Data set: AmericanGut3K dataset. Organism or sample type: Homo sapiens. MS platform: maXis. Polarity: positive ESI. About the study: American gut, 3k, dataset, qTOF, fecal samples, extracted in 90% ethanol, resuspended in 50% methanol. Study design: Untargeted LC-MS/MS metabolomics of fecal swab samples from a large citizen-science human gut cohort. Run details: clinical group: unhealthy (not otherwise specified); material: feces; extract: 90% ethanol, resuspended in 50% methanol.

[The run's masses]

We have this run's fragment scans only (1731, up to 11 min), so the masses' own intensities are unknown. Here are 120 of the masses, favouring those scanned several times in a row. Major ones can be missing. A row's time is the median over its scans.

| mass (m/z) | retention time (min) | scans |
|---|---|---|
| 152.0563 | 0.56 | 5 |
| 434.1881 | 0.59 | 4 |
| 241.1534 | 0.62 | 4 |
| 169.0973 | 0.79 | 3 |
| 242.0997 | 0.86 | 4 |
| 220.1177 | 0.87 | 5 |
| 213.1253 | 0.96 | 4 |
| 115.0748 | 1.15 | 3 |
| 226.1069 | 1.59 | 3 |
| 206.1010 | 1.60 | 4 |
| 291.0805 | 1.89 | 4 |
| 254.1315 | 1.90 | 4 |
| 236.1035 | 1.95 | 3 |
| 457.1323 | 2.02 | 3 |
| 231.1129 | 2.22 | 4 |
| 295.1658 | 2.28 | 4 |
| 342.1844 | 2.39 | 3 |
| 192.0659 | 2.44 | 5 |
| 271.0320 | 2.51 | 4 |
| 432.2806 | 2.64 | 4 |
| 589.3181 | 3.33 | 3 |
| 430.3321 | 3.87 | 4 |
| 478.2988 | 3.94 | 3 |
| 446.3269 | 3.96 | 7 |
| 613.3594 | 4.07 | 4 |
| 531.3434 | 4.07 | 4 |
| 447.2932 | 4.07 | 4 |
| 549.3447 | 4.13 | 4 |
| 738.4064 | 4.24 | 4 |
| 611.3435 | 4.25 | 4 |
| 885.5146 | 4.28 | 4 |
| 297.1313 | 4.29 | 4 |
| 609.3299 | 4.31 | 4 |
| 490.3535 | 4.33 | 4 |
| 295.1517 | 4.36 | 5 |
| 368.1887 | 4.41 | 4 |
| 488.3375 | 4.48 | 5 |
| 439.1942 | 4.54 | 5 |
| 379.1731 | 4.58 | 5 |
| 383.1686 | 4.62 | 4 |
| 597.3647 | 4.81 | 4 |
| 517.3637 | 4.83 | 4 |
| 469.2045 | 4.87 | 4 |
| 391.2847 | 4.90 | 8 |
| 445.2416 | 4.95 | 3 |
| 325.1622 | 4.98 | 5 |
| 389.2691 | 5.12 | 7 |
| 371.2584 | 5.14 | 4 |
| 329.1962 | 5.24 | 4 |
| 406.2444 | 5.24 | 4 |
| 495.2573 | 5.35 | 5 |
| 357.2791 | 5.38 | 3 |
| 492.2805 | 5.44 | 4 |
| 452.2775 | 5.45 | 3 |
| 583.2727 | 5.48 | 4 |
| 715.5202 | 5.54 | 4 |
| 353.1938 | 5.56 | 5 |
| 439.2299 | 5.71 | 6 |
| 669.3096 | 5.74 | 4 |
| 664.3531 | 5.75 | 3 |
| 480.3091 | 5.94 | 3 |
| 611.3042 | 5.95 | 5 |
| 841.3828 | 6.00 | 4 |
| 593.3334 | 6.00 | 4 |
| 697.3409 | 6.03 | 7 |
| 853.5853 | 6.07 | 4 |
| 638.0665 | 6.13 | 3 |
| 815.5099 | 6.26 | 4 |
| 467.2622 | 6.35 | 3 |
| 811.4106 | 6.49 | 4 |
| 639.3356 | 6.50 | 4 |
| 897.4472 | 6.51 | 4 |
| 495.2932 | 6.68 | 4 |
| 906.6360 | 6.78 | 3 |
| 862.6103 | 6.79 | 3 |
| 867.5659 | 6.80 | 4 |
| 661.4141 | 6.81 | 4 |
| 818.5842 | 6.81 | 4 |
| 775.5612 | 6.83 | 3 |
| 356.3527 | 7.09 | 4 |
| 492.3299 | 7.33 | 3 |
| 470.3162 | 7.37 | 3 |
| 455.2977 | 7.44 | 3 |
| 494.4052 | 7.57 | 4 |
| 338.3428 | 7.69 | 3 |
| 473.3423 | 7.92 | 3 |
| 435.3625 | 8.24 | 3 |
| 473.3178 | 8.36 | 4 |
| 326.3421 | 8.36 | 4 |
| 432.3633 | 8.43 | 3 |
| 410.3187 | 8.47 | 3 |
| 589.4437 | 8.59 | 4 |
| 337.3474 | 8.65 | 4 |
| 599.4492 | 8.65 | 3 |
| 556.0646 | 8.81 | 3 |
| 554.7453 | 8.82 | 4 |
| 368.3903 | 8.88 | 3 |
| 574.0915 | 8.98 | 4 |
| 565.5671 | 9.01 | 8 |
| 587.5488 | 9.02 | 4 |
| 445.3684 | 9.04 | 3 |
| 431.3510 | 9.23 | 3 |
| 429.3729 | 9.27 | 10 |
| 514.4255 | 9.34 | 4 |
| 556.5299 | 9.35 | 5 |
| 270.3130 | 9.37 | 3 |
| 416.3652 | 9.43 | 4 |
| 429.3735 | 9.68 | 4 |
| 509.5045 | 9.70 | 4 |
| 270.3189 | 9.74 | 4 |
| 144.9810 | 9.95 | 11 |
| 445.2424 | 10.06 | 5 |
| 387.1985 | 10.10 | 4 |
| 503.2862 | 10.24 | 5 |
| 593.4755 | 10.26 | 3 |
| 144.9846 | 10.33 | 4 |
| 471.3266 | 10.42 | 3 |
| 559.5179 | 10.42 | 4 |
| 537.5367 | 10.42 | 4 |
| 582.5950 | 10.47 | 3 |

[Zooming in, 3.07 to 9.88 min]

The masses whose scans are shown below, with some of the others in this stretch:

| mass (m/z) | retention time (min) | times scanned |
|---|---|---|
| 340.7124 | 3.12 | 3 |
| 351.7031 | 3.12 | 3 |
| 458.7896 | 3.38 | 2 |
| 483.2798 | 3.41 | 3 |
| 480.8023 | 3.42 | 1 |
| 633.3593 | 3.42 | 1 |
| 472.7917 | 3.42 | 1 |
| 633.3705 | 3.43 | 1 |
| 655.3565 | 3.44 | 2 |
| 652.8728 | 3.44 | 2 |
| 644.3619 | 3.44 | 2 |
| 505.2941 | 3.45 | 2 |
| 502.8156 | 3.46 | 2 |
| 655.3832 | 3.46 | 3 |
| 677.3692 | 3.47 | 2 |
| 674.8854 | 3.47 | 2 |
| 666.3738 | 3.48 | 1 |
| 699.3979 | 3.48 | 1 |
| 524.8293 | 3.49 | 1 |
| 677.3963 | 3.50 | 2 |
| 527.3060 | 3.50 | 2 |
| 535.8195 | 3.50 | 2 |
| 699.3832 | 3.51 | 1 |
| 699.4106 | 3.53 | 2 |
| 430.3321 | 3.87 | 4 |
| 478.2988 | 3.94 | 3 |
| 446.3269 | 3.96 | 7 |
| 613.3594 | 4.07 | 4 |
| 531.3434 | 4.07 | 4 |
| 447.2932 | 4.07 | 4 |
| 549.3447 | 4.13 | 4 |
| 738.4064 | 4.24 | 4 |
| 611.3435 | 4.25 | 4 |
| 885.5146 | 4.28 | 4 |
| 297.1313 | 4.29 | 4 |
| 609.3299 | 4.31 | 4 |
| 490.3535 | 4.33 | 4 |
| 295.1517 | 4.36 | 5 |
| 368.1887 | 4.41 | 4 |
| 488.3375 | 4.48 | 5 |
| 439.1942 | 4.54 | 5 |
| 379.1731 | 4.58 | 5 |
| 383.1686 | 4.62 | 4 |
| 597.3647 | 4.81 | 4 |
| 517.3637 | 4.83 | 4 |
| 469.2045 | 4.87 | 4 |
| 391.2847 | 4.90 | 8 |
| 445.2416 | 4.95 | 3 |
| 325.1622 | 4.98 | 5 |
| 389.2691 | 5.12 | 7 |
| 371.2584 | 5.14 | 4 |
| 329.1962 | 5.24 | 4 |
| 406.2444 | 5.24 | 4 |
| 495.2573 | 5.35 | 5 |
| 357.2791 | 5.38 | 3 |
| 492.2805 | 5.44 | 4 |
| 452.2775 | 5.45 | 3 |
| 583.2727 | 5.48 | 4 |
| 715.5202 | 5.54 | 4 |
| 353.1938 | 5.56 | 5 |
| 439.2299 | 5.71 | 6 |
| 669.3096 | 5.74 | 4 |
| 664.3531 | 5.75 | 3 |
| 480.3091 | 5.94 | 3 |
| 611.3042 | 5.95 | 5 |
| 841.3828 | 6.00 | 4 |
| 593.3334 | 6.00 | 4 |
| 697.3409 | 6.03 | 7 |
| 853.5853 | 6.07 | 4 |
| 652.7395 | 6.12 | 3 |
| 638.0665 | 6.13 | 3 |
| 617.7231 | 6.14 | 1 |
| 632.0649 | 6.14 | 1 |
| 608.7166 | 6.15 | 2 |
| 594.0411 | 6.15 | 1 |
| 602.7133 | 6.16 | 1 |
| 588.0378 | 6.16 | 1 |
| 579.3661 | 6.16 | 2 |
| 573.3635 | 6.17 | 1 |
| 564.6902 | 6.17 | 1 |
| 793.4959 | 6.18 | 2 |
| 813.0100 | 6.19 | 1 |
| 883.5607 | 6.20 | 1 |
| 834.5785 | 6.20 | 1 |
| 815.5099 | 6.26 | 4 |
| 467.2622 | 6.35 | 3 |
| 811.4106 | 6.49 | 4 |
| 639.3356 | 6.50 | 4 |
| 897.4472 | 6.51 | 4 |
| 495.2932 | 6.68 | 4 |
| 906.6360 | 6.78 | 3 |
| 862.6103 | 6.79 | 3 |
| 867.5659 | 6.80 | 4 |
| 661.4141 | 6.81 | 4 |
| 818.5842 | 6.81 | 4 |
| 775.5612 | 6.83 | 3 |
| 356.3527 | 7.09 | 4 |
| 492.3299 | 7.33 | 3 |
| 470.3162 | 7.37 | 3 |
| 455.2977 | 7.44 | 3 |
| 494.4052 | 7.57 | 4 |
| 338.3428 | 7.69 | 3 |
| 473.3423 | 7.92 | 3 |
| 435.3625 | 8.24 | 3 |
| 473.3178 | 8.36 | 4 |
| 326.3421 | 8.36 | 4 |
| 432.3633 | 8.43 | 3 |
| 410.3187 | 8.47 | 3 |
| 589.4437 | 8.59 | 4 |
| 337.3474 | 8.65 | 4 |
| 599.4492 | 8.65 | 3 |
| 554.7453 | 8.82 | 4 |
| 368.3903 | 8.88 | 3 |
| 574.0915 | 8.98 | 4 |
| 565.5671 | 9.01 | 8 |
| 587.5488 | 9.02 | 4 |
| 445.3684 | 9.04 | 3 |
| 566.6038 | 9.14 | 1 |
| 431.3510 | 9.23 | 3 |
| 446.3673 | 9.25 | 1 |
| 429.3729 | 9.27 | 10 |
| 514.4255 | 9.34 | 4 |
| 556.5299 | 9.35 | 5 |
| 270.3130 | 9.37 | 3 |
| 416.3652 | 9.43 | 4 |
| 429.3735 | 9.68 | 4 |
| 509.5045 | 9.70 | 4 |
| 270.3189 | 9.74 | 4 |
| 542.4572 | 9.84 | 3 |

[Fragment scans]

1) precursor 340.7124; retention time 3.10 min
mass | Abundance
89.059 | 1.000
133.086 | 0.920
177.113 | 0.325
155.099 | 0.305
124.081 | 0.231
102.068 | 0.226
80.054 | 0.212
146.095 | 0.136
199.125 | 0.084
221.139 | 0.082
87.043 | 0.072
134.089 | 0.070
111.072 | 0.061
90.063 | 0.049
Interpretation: By mass alone: 89.059 C4H9O2+, 87.043 C4H7O2+. Possible markers: 89.059 (polyethylene glycol unit). No formula scored well. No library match.

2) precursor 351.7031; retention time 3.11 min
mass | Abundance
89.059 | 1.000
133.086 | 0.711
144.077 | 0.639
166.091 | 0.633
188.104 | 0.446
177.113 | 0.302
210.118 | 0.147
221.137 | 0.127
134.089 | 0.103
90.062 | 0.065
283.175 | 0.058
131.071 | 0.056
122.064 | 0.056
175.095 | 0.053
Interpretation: By mass alone: 131.071 C6H11O3+, 89.059 C4H9O2+. Possible markers: 89.059 (polyethylene glycol unit). No formula scored well. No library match.

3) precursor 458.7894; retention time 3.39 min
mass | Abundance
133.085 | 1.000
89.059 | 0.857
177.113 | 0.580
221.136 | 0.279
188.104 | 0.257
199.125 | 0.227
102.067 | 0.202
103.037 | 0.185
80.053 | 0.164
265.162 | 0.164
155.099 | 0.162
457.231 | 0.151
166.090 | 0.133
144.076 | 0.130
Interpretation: By mass alone: 89.059 C4H9O2+. Possible markers: 89.059 (polyethylene glycol unit). No formula scored well. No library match.

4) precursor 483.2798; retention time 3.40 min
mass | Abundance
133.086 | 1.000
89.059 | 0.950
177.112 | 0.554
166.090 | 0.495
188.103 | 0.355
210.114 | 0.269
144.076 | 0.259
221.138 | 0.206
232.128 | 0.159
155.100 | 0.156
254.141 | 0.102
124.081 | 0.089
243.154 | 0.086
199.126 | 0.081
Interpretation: Ion formula probably C22H43O11+. Another ion of the same compound would help confirm this.
Peaks:
m/z 221.138 C10H21O5+
m/z 177.112 C8H17O4+
m/z 133.086 C6H13O3+
m/z 89.059 C4H9O2+

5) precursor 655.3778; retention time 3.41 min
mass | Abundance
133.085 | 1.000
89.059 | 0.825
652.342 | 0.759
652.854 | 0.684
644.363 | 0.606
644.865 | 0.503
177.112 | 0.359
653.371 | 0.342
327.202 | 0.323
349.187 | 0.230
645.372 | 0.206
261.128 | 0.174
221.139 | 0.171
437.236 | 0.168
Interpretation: By mass alone: 89.059 C4H9O2+. Possible markers: 89.059 (polyethylene glycol unit). No formula scored well. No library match.

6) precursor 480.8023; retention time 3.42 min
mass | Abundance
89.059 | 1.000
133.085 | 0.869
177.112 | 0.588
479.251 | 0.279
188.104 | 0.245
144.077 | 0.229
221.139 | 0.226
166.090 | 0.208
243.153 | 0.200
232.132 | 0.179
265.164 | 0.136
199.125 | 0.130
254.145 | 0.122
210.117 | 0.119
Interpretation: By mass alone: 89.059 C4H9O2+. Possible markers: 89.059 (polyethylene glycol unit). No formula scored well. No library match.

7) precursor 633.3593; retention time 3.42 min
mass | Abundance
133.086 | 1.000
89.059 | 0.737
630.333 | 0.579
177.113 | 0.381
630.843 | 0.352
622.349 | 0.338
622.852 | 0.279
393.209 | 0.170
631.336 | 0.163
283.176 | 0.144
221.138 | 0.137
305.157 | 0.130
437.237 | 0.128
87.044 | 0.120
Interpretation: By mass alone: 89.059 C4H9O2+, 87.044 C4H7O2+. Possible markers: 89.059 (polyethylene glycol unit). No formula scored well. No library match.

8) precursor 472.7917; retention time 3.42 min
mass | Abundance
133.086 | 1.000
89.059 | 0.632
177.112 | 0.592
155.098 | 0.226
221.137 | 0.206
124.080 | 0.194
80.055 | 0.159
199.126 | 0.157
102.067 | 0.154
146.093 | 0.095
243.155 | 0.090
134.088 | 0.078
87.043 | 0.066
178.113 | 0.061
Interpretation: By mass alone: 89.059 C4H9O2+, 87.043 C4H7O2+. Possible markers: 89.059 (polyethylene glycol unit). No formula scored well. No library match.

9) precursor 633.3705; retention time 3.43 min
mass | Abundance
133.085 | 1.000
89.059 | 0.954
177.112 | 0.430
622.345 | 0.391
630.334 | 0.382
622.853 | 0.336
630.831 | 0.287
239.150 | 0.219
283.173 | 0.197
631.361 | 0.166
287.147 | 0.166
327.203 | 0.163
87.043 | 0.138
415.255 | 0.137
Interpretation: Ion formula probably C28H57O15+. A better scan would help confirm this.
Structure candidates for C28H56O15 [M+H]+, most likely first:
COC(=O)CCOCCOCCOCCOCCOCCOCCOCCOCCOCCOCCOCCOCCO, p=0.27
CC(=O)OCCOCCOCCOCCOCCOCCOCCOCCOCCOCCOCCOCCOCCO, p=0.12
other, p=0.61
Peaks:
m/z 415.255 C18H39O10+
m/z 327.203 C14H31O8+
m/z 287.147 C14H23O6+
m/z 283.173 C12H27O7+
m/z 239.150 C10H23O6+
m/z 177.112 C8H17O4+
m/z 133.085 C6H13O3+
m/z 89.059 C4H9O2+
m/z 87.043 C4H7O2+

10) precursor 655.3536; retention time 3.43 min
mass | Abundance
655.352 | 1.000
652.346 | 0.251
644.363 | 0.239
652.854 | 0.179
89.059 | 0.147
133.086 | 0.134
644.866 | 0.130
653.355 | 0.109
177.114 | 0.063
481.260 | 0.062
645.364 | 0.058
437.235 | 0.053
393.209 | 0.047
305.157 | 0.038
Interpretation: Ion formula probably C28H56NaO15+. Another ion of the same compound would help confirm this.

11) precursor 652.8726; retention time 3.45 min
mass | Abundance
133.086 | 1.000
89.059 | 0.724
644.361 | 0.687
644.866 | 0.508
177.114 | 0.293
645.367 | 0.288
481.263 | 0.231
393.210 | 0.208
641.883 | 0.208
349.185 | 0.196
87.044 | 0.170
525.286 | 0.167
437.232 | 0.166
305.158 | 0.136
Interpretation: By mass alone: 89.059 C4H9O2+, 87.044 C4H7O2+. Possible markers: 89.059 (polyethylene glycol unit). No formula scored well. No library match.

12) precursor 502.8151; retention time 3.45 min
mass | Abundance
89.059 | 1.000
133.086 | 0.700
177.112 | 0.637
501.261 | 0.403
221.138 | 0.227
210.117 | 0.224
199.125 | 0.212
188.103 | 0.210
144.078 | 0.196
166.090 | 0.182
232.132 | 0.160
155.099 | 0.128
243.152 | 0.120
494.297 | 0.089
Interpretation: By mass alone: 89.059 C4H9O2+. Possible markers: 89.059 (polyethylene glycol unit). No formula scored well. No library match.

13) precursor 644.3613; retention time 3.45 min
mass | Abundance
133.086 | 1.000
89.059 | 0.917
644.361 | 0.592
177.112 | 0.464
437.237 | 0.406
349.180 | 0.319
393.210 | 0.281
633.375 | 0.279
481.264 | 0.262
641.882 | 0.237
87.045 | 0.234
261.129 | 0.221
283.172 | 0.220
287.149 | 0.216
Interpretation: By mass alone: 89.059 C4H9O2+, 87.045 C4H7O2+. Possible markers: 89.059 (polyethylene glycol unit). No formula scored well. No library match.

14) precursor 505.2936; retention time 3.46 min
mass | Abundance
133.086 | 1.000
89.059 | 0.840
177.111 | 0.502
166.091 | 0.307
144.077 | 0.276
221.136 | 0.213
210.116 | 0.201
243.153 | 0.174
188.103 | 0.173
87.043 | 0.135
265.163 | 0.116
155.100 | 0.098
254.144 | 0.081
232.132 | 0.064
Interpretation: By mass alone: 133.086 C6H13O3+, 89.059 C4H9O2+. Possible markers: 133.086 (polyethylene glycol unit), 89.059 (polyethylene glycol unit). No formula scored well. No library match.

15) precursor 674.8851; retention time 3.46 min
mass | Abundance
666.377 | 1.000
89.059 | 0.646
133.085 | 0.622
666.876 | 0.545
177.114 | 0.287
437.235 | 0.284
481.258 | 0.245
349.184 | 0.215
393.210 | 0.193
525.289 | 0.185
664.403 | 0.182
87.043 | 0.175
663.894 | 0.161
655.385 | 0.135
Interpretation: By mass alone: 89.059 C4H9O2+, 87.043 C4H7O2+. Possible markers: 89.059 (polyethylene glycol unit). No formula scored well. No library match.

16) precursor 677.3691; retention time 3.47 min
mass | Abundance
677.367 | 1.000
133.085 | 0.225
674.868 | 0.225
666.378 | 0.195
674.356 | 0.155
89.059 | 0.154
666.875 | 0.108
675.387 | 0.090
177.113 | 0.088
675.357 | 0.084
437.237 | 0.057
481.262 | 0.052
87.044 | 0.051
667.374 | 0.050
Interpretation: Ion formula probably C31H58NaO14+. Another ion of the same compound would help confirm this.

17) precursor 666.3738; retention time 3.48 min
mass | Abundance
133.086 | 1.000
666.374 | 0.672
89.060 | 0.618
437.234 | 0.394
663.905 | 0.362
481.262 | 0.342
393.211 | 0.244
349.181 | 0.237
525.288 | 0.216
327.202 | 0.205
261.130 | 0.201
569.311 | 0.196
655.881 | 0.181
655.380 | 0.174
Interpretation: By mass alone: 133.086 C6H13O3+, 89.060 C4H9O2+. Possible markers: 133.086 (polyethylene glycol unit), 89.060 (polyethylene glycol unit). No formula scored well. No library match.

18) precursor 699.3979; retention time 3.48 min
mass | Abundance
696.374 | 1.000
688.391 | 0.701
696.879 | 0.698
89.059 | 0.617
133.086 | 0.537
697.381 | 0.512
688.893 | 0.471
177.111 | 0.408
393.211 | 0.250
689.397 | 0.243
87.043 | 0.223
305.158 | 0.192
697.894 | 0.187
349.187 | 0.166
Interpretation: By mass alone: 133.086 C6H13O3+, 89.059 C4H9O2+, 87.043 C4H7O2+. Possible markers: 133.086 (polyethylene glycol unit), 89.059 (polyethylene glycol unit). No formula scored well. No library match.

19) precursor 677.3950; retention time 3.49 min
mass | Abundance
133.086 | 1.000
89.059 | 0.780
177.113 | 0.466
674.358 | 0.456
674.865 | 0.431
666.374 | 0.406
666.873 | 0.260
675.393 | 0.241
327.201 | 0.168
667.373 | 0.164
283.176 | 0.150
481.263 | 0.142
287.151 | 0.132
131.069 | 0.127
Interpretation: Ion formula probably C30H61O16+. A better scan would help confirm this.
Peaks:
m/z 327.201 C14H31O8+
m/z 283.176 C12H27O7+
m/z 177.113 C8H17O4+
m/z 133.086 C6H13O3+
m/z 131.069 C6H11O3+
m/z 89.059 C4H9O2+

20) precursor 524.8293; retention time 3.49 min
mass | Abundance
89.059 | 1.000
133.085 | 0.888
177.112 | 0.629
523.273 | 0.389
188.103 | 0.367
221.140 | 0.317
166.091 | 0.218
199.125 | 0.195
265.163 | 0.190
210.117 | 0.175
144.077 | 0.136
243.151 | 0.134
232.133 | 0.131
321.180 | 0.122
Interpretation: By mass alone: 89.059 C4H9O2+. Possible markers: 89.059 (polyethylene glycol unit). No formula scored well. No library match.

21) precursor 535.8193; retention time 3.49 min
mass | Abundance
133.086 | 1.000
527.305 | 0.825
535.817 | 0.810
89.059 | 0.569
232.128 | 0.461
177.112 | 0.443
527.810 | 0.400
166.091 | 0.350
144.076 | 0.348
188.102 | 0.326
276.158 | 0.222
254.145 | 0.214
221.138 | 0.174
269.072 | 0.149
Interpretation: By mass alone: 144.076 C5H10N3O2+, 133.086 C6H13O3+, 89.059 C4H9O2+. Possible markers: 133.086 (polyethylene glycol unit), 89.059 (polyethylene glycol unit). No formula scored well. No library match.

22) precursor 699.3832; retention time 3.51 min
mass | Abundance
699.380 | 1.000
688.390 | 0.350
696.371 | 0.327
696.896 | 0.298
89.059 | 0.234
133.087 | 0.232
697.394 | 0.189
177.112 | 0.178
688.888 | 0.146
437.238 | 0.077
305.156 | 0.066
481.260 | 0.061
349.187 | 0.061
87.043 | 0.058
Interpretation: By mass alone: 133.087 C6H13O3+, 89.059 C4H9O2+, 87.043 C4H7O2+. Possible markers: 133.087 (polyethylene glycol unit), 89.059 (polyethylene glycol unit). No formula scored well. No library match.

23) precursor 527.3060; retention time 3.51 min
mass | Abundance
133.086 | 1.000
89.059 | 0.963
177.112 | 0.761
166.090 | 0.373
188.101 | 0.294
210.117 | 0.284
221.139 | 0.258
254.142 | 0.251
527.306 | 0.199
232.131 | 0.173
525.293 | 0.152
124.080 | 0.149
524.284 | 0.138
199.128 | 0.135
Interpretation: Ion formula probably C24H47O12+. A better scan would help confirm this.
Structure candidates for C24H46O12 [M+H]+, most likely first:
C#COCCOCCOCCOCCOCCOCCOCCOCCOCCOCCOCCO, p=0.11
C=C(C)C(=O)OCCOCCOCCOCCOCCOCCOCCOCCOCCOCCO, p=0.05
other, p=0.84
Peaks:
m/z 527.306 precursor
m/z 221.139 C10H21O5+
m/z 177.112 C8H17O4+
m/z 133.086 C6H13O3+
m/z 89.059 C4H9O2+

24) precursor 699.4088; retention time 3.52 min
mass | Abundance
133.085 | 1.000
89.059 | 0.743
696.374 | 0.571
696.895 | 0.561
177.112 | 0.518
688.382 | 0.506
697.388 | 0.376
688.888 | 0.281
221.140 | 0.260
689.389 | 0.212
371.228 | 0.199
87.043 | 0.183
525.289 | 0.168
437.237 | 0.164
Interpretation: By mass alone: 89.059 C4H9O2+, 87.043 C4H7O2+. Possible markers: 89.059 (polyethylene glycol unit). No formula scored well. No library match.

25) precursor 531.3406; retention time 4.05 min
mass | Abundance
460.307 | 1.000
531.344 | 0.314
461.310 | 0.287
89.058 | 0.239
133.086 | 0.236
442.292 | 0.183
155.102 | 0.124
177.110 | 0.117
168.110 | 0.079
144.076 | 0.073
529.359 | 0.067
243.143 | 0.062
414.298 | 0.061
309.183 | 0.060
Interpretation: By mass alone: 144.076 C5H10N3O2+, 133.086 C6H13O3+. Possible markers: 133.086 (polyethylene glycol unit). No formula scored well. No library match.

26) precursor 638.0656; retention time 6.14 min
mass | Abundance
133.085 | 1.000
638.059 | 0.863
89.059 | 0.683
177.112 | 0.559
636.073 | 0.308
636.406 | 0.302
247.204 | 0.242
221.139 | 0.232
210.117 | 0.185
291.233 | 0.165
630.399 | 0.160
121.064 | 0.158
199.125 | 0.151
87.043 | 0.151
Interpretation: By mass alone: 89.059 C4H9O2+, 87.043 C4H7O2+. Possible markers: 89.059 (polyethylene glycol unit). No formula scored well. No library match.

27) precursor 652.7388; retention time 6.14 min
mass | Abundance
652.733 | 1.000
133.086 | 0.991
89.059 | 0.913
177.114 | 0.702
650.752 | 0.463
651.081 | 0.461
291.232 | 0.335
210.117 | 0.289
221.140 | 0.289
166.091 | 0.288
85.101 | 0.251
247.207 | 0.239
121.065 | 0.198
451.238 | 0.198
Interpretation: By mass alone: 121.065 C8H9O+, 89.059 C4H9O2+, 85.101 C6H13+. Possible markers: 89.059 (polyethylene glycol unit). No formula scored well. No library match.

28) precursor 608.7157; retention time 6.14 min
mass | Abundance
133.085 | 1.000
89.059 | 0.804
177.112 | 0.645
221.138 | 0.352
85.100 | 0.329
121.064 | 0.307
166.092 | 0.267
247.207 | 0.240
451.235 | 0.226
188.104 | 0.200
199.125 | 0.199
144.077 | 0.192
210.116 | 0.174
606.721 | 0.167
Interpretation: By mass alone: 89.059 C4H9O2+, 85.100 C6H13+. Possible markers: 89.059 (polyethylene glycol unit). No formula scored well. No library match.

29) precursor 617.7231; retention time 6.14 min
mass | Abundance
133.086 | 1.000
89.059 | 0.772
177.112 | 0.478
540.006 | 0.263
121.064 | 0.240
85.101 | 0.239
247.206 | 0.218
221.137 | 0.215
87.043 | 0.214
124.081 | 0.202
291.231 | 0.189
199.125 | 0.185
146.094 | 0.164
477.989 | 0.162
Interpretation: By mass alone: 133.086 C6H13O3+, 89.059 C4H9O2+, 87.043 C4H7O2+, 85.101 C6H13+. Possible markers: 133.086 (polyethylene glycol unit), 89.059 (polyethylene glycol unit). No formula scored well. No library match.

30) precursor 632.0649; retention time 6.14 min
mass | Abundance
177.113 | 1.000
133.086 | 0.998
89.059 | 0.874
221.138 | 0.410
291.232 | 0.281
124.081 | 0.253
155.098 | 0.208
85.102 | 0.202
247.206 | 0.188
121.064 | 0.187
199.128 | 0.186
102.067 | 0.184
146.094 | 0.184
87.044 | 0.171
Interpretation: By mass alone: 89.059 C4H9O2+, 87.044 C4H7O2+, 85.102 C6H13+. Possible markers: 89.059 (polyethylene glycol unit). No formula scored well. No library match.

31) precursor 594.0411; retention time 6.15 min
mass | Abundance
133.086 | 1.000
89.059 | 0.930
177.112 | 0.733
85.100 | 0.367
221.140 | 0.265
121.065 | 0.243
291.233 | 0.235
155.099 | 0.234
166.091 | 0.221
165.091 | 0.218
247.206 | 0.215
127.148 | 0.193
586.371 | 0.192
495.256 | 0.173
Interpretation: By mass alone: 133.086 C6H13O3+, 127.148 C9H19+, 89.059 C4H9O2+. Possible markers: 133.086 (polyethylene glycol unit), 89.059 (polyethylene glycol unit). No formula scored well. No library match.

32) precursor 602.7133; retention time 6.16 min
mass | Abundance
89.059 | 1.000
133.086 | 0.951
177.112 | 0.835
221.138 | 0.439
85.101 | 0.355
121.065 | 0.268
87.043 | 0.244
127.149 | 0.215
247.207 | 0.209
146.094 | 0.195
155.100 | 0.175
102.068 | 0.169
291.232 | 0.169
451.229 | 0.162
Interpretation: By mass alone: 133.086 C6H13O3+, 127.149 C9H19+, 121.065 C8H9O+, 89.059 C4H9O2+, 87.043 C4H7O2+, 85.101 C6H13+. Possible markers: 133.086 (polyethylene glycol unit), 89.059 (polyethylene glycol unit). No formula scored well. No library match.

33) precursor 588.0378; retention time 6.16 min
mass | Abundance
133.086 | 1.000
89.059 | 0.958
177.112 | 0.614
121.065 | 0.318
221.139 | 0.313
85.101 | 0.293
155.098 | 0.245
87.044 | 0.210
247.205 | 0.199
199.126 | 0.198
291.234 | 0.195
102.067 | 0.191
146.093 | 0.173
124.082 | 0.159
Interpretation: By mass alone: 121.065 C8H9O+, 89.059 C4H9O2+, 87.044 C4H7O2+, 85.101 C6H13+. Possible markers: 89.059 (polyethylene glycol unit). No formula scored well. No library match.

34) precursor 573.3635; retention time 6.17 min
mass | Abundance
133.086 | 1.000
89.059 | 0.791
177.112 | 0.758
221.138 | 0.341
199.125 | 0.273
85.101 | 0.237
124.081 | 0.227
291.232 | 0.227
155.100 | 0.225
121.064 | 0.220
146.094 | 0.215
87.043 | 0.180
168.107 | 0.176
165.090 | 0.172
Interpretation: C30H53O10+; most likely C30H52O10 as [M+H]+. No structure assigned.
Peaks:
m/z 291.232 C19H31O2+
m/z 221.138 C10H21O5+
m/z 177.112 C8H17O4+
m/z 165.090 C10H13O2+
m/z 133.086 C6H13O3+
m/z 121.064 C8H9O+
m/z 89.059 C4H9O2+
m/z 87.043 C4H7O2+
m/z 85.101 C6H13+

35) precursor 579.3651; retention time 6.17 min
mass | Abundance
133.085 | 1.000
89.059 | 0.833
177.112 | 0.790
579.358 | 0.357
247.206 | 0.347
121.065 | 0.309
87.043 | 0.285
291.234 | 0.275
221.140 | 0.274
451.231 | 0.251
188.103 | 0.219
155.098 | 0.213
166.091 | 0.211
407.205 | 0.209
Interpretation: By mass alone: 121.065 C8H9O+, 89.059 C4H9O2+, 87.043 C4H7O2+. Possible markers: 89.059 (polyethylene glycol unit). No formula scored well. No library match.

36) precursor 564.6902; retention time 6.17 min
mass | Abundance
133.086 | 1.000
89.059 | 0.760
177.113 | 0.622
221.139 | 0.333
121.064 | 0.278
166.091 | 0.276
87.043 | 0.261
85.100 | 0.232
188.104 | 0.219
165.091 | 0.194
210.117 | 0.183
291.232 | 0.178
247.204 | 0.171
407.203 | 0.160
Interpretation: By mass alone: 89.059 C4H9O2+, 87.043 C4H7O2+. Possible markers: 89.059 (polyethylene glycol unit). No formula scored well. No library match.

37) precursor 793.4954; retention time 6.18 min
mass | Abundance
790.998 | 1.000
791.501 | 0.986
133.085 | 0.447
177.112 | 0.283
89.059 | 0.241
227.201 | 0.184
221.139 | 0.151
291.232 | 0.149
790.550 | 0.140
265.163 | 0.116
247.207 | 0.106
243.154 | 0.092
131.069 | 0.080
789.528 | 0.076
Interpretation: By mass alone: 89.059 C4H9O2+. Possible markers: 89.059 (polyethylene glycol unit). No formula scored well. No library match.

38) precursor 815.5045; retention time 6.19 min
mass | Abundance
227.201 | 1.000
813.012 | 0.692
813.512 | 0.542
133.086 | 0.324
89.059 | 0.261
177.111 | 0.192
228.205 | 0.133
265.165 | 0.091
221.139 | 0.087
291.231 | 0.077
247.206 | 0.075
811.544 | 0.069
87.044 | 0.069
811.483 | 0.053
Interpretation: By mass alone: 89.059 C4H9O2+, 87.044 C4H7O2+. Possible markers: 89.059 (polyethylene glycol unit). No formula scored well. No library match.

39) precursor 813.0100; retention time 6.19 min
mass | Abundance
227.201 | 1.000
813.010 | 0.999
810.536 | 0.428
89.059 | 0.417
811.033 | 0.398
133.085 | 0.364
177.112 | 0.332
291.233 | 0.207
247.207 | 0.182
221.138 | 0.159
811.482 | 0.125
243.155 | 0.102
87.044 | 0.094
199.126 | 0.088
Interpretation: By mass alone: 89.059 C4H9O2+, 87.044 C4H7O2+. Possible markers: 89.059 (polyethylene glycol unit). No formula scored well. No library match.

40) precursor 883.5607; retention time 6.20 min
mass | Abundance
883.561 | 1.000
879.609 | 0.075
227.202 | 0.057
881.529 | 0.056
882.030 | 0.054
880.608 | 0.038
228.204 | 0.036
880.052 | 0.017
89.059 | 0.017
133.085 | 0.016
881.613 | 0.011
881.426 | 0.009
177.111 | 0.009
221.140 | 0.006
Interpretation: Ion formula probably C42H84NaO17+.

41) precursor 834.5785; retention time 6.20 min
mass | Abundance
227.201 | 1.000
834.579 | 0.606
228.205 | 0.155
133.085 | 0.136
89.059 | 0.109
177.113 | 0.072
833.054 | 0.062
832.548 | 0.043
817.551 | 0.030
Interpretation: Likely CCCCCCCCCCCC(=O)OCCOCCOCCOCCOCCOCCOCCOCCOCCOCCOCCOCCOCCOCCO or a close isomer (C40H80O16, [M+NH4]+).
Peaks:
m/z 834.579 precursor
m/z 227.201 C14H27O2+
m/z 133.085 C6H13O3+
m/z 89.059 C4H9O2+

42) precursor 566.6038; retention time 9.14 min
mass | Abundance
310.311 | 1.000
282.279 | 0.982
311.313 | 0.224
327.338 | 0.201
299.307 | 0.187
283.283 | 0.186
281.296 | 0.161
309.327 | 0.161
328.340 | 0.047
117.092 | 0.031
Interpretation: C37H77N2O+; most likely C37H76N2O as [M+H]+. No structure assigned. The selected precursor is its M+1 isotope peak.

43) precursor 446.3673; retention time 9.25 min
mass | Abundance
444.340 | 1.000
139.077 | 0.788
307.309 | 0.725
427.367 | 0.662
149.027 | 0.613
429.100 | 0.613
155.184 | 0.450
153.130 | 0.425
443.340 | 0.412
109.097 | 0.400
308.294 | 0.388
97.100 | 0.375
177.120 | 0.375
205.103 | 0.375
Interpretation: By mass alone: 97.100 C7H13+. No formula scored well. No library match.

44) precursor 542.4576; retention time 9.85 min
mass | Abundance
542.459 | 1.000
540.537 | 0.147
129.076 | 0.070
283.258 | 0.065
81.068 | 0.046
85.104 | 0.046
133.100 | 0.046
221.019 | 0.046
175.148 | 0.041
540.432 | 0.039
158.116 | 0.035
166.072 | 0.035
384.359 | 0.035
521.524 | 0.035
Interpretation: By mass alone: 133.100 C10H13+. No formula scored well. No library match.

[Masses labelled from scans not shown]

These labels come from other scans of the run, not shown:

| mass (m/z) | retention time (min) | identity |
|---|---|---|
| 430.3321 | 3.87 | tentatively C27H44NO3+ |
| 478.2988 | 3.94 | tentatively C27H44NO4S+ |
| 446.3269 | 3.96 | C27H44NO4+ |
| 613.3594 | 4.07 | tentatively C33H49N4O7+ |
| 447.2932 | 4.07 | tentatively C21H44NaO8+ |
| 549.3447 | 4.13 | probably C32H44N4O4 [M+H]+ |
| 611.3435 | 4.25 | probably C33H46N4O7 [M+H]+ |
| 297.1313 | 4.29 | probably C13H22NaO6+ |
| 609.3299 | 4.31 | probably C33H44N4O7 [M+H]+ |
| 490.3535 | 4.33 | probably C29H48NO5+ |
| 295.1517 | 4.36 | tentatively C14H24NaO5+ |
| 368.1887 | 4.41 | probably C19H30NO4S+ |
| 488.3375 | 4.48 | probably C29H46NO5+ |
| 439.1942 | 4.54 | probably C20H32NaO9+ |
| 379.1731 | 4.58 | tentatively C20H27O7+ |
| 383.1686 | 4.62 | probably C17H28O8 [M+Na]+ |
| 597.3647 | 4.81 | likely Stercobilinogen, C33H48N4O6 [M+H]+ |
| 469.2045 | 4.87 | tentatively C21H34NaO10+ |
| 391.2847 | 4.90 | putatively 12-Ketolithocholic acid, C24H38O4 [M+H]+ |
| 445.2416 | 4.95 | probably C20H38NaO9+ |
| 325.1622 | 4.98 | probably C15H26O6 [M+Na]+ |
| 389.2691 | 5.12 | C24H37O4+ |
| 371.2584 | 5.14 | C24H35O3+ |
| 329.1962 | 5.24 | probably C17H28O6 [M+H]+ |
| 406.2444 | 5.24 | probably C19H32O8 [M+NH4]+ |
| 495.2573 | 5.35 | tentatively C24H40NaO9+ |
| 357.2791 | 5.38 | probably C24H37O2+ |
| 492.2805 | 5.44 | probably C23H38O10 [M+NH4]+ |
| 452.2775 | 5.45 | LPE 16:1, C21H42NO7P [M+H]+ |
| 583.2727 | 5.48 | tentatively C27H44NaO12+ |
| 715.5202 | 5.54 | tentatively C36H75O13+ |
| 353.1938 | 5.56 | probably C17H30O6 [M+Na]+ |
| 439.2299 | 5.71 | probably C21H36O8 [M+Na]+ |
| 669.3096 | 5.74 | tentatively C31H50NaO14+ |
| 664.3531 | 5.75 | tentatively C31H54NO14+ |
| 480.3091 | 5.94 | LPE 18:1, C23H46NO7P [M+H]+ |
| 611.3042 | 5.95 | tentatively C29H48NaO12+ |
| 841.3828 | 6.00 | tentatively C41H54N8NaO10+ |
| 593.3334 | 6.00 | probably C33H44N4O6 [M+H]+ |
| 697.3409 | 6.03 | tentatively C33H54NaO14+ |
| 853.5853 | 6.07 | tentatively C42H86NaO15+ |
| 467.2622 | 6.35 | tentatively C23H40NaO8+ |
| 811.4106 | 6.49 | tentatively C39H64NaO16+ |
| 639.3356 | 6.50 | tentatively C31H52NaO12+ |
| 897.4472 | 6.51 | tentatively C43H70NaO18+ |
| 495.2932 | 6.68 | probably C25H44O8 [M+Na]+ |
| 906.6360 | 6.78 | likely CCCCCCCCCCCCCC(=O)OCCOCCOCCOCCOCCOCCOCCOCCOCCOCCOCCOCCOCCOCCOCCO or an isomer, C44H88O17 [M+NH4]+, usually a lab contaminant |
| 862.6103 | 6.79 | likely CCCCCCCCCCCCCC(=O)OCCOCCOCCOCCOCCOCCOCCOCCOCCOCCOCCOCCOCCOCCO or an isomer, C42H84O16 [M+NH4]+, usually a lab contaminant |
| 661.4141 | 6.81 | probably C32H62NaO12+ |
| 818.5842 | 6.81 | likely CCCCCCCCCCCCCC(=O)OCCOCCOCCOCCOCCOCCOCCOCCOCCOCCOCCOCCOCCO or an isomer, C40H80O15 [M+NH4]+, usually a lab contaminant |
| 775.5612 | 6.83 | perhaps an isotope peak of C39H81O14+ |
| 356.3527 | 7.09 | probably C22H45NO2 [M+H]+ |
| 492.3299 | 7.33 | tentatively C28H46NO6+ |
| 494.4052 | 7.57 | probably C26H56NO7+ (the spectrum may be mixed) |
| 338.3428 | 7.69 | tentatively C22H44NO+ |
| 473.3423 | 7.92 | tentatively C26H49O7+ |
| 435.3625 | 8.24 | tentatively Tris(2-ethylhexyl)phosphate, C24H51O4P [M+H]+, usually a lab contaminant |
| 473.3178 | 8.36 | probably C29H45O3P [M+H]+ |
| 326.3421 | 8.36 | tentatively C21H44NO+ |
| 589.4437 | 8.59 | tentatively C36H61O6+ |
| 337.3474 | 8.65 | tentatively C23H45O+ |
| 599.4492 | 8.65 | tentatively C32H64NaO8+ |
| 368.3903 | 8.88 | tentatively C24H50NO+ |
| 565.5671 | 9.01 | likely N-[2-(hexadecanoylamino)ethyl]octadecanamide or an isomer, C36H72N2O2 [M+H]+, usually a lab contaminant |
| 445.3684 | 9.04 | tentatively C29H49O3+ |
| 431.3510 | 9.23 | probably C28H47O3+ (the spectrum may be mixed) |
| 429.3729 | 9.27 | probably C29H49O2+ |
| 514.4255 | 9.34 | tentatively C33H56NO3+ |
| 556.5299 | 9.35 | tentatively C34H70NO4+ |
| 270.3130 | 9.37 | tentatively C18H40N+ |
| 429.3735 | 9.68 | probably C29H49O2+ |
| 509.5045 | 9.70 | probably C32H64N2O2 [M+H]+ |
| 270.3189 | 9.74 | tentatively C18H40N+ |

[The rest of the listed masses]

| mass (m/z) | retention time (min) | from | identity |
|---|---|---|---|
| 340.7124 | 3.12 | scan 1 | unknown |
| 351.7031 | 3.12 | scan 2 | unknown |
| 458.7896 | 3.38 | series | probably an ethoxylated polymer, one of a series with steps of C2H4O |
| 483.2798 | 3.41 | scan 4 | tentatively C22H43O11+, in a PEG-type series, so probably a contaminant |
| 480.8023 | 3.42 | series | probably an ethoxylated polymer, one of a series with steps of C2H4O |
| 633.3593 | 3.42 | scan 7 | unknown |
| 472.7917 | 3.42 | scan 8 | unknown |
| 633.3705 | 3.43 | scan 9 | tentatively C28H57O15+, in a PEG-type series, so probably a contaminant |
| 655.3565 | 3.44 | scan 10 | tentatively C28H56NaO15+, in a PEG-type series, so probably a contaminant |
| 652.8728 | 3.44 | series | probably an ethoxylated polymer, one of a series with steps of C2H4O |
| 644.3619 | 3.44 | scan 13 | unknown |
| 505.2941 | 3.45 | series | probably an ethoxylated polymer, one of a series with steps of C2H4O |
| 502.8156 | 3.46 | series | probably an ethoxylated polymer, one of a series with steps of C2H4O |
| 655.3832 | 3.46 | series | probably an ethoxylated polymer, one of a series with steps of C2H4O |
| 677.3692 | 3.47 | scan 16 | tentatively C31H58NaO14+, in a PEG-type series, so probably a contaminant |
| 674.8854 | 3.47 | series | probably an ethoxylated polymer, one of a series with steps of C2H4O |
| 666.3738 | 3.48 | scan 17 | unknown |
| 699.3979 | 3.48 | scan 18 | unknown |
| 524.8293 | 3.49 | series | probably an ethoxylated polymer, one of a series with steps of C2H4O |
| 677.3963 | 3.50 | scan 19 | tentatively C30H61O16+, in a PEG-type series, so probably a contaminant |
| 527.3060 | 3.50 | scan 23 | tentatively C24H47O12+, in a PEG-type series, so probably a contaminant |
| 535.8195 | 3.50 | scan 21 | unknown |
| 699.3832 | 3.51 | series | probably an ethoxylated polymer, one of a series with steps of C2H4O |
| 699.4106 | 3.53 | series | probably an ethoxylated polymer, one of a series with steps of C2H4O |
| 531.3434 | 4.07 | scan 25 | unknown |
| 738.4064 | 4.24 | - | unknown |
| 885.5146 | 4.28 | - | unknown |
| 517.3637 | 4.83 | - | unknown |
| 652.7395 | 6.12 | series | probably an ethoxylated polymer, one of a series with steps of C2H4O |
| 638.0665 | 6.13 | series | probably an ethoxylated polymer, one of a series with steps of C2H4O |
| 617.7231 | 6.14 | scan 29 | unknown |
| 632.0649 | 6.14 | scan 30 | unknown |
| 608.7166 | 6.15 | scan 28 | unknown |
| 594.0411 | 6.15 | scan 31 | unknown |
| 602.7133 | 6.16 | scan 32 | unknown |
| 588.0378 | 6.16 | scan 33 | unknown |
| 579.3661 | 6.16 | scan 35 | unknown |
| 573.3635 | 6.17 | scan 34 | probably C30H52O10 [M+H]+ |
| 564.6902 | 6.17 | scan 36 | unknown |
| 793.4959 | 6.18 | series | probably an ethoxylated polymer, one of a series with steps of C2H4O |
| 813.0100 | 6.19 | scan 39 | unknown |
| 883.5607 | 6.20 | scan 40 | tentatively C42H84NaO17+ |
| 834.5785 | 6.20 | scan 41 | likely CCCCCCCCCCCC(=O)OCCOCCOCCOCCOCCOCCOCCOCCOCCOCCOCCOCCOCCOCCO or an isomer, C40H80O16 [M+NH4]+, usually a lab contaminant |
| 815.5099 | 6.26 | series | probably an ethoxylated polymer, one of a series with steps of C2H4O |
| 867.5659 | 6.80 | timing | probably [M+Na]+ of the molecule that gives 862.6103 (C42H84O16), usually a lab contaminant |
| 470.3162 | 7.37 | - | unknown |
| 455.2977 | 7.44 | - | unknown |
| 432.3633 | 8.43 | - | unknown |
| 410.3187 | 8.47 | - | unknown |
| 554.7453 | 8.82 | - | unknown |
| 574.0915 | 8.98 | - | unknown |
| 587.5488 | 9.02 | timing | probably [M+Na]+ of the molecule that gives 565.5671 (likely N-[2-(hexadecanoylamino)ethyl]octadecanamide or an isomer), usually a lab contaminant |
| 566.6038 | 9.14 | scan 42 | perhaps an isotope peak of C37H77N2O+ |
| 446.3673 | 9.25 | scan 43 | unknown |
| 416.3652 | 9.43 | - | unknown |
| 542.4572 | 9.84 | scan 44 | unknown |

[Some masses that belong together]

- At 6.79 min, 2 masses probably come from one molecule, likely CCCCCCCCCCCCCC(=O)OCCOCCOCCOCCOCCOCCOCCOCCOCCOCCOCCOCCOCCOCCO or an isomer (C42H84O16), usually a lab contaminant: 862.6103 [M+NH4]+ and 867.5659 [M+Na]+.
- At 9.01 min, 2 masses probably come from one molecule, likely N-[2-(hexadecanoylamino)ethyl]octadecanamide or an isomer (C36H72N2O2), usually a lab contaminant: 565.5671 [M+H]+ and 587.5488 [M+Na]+.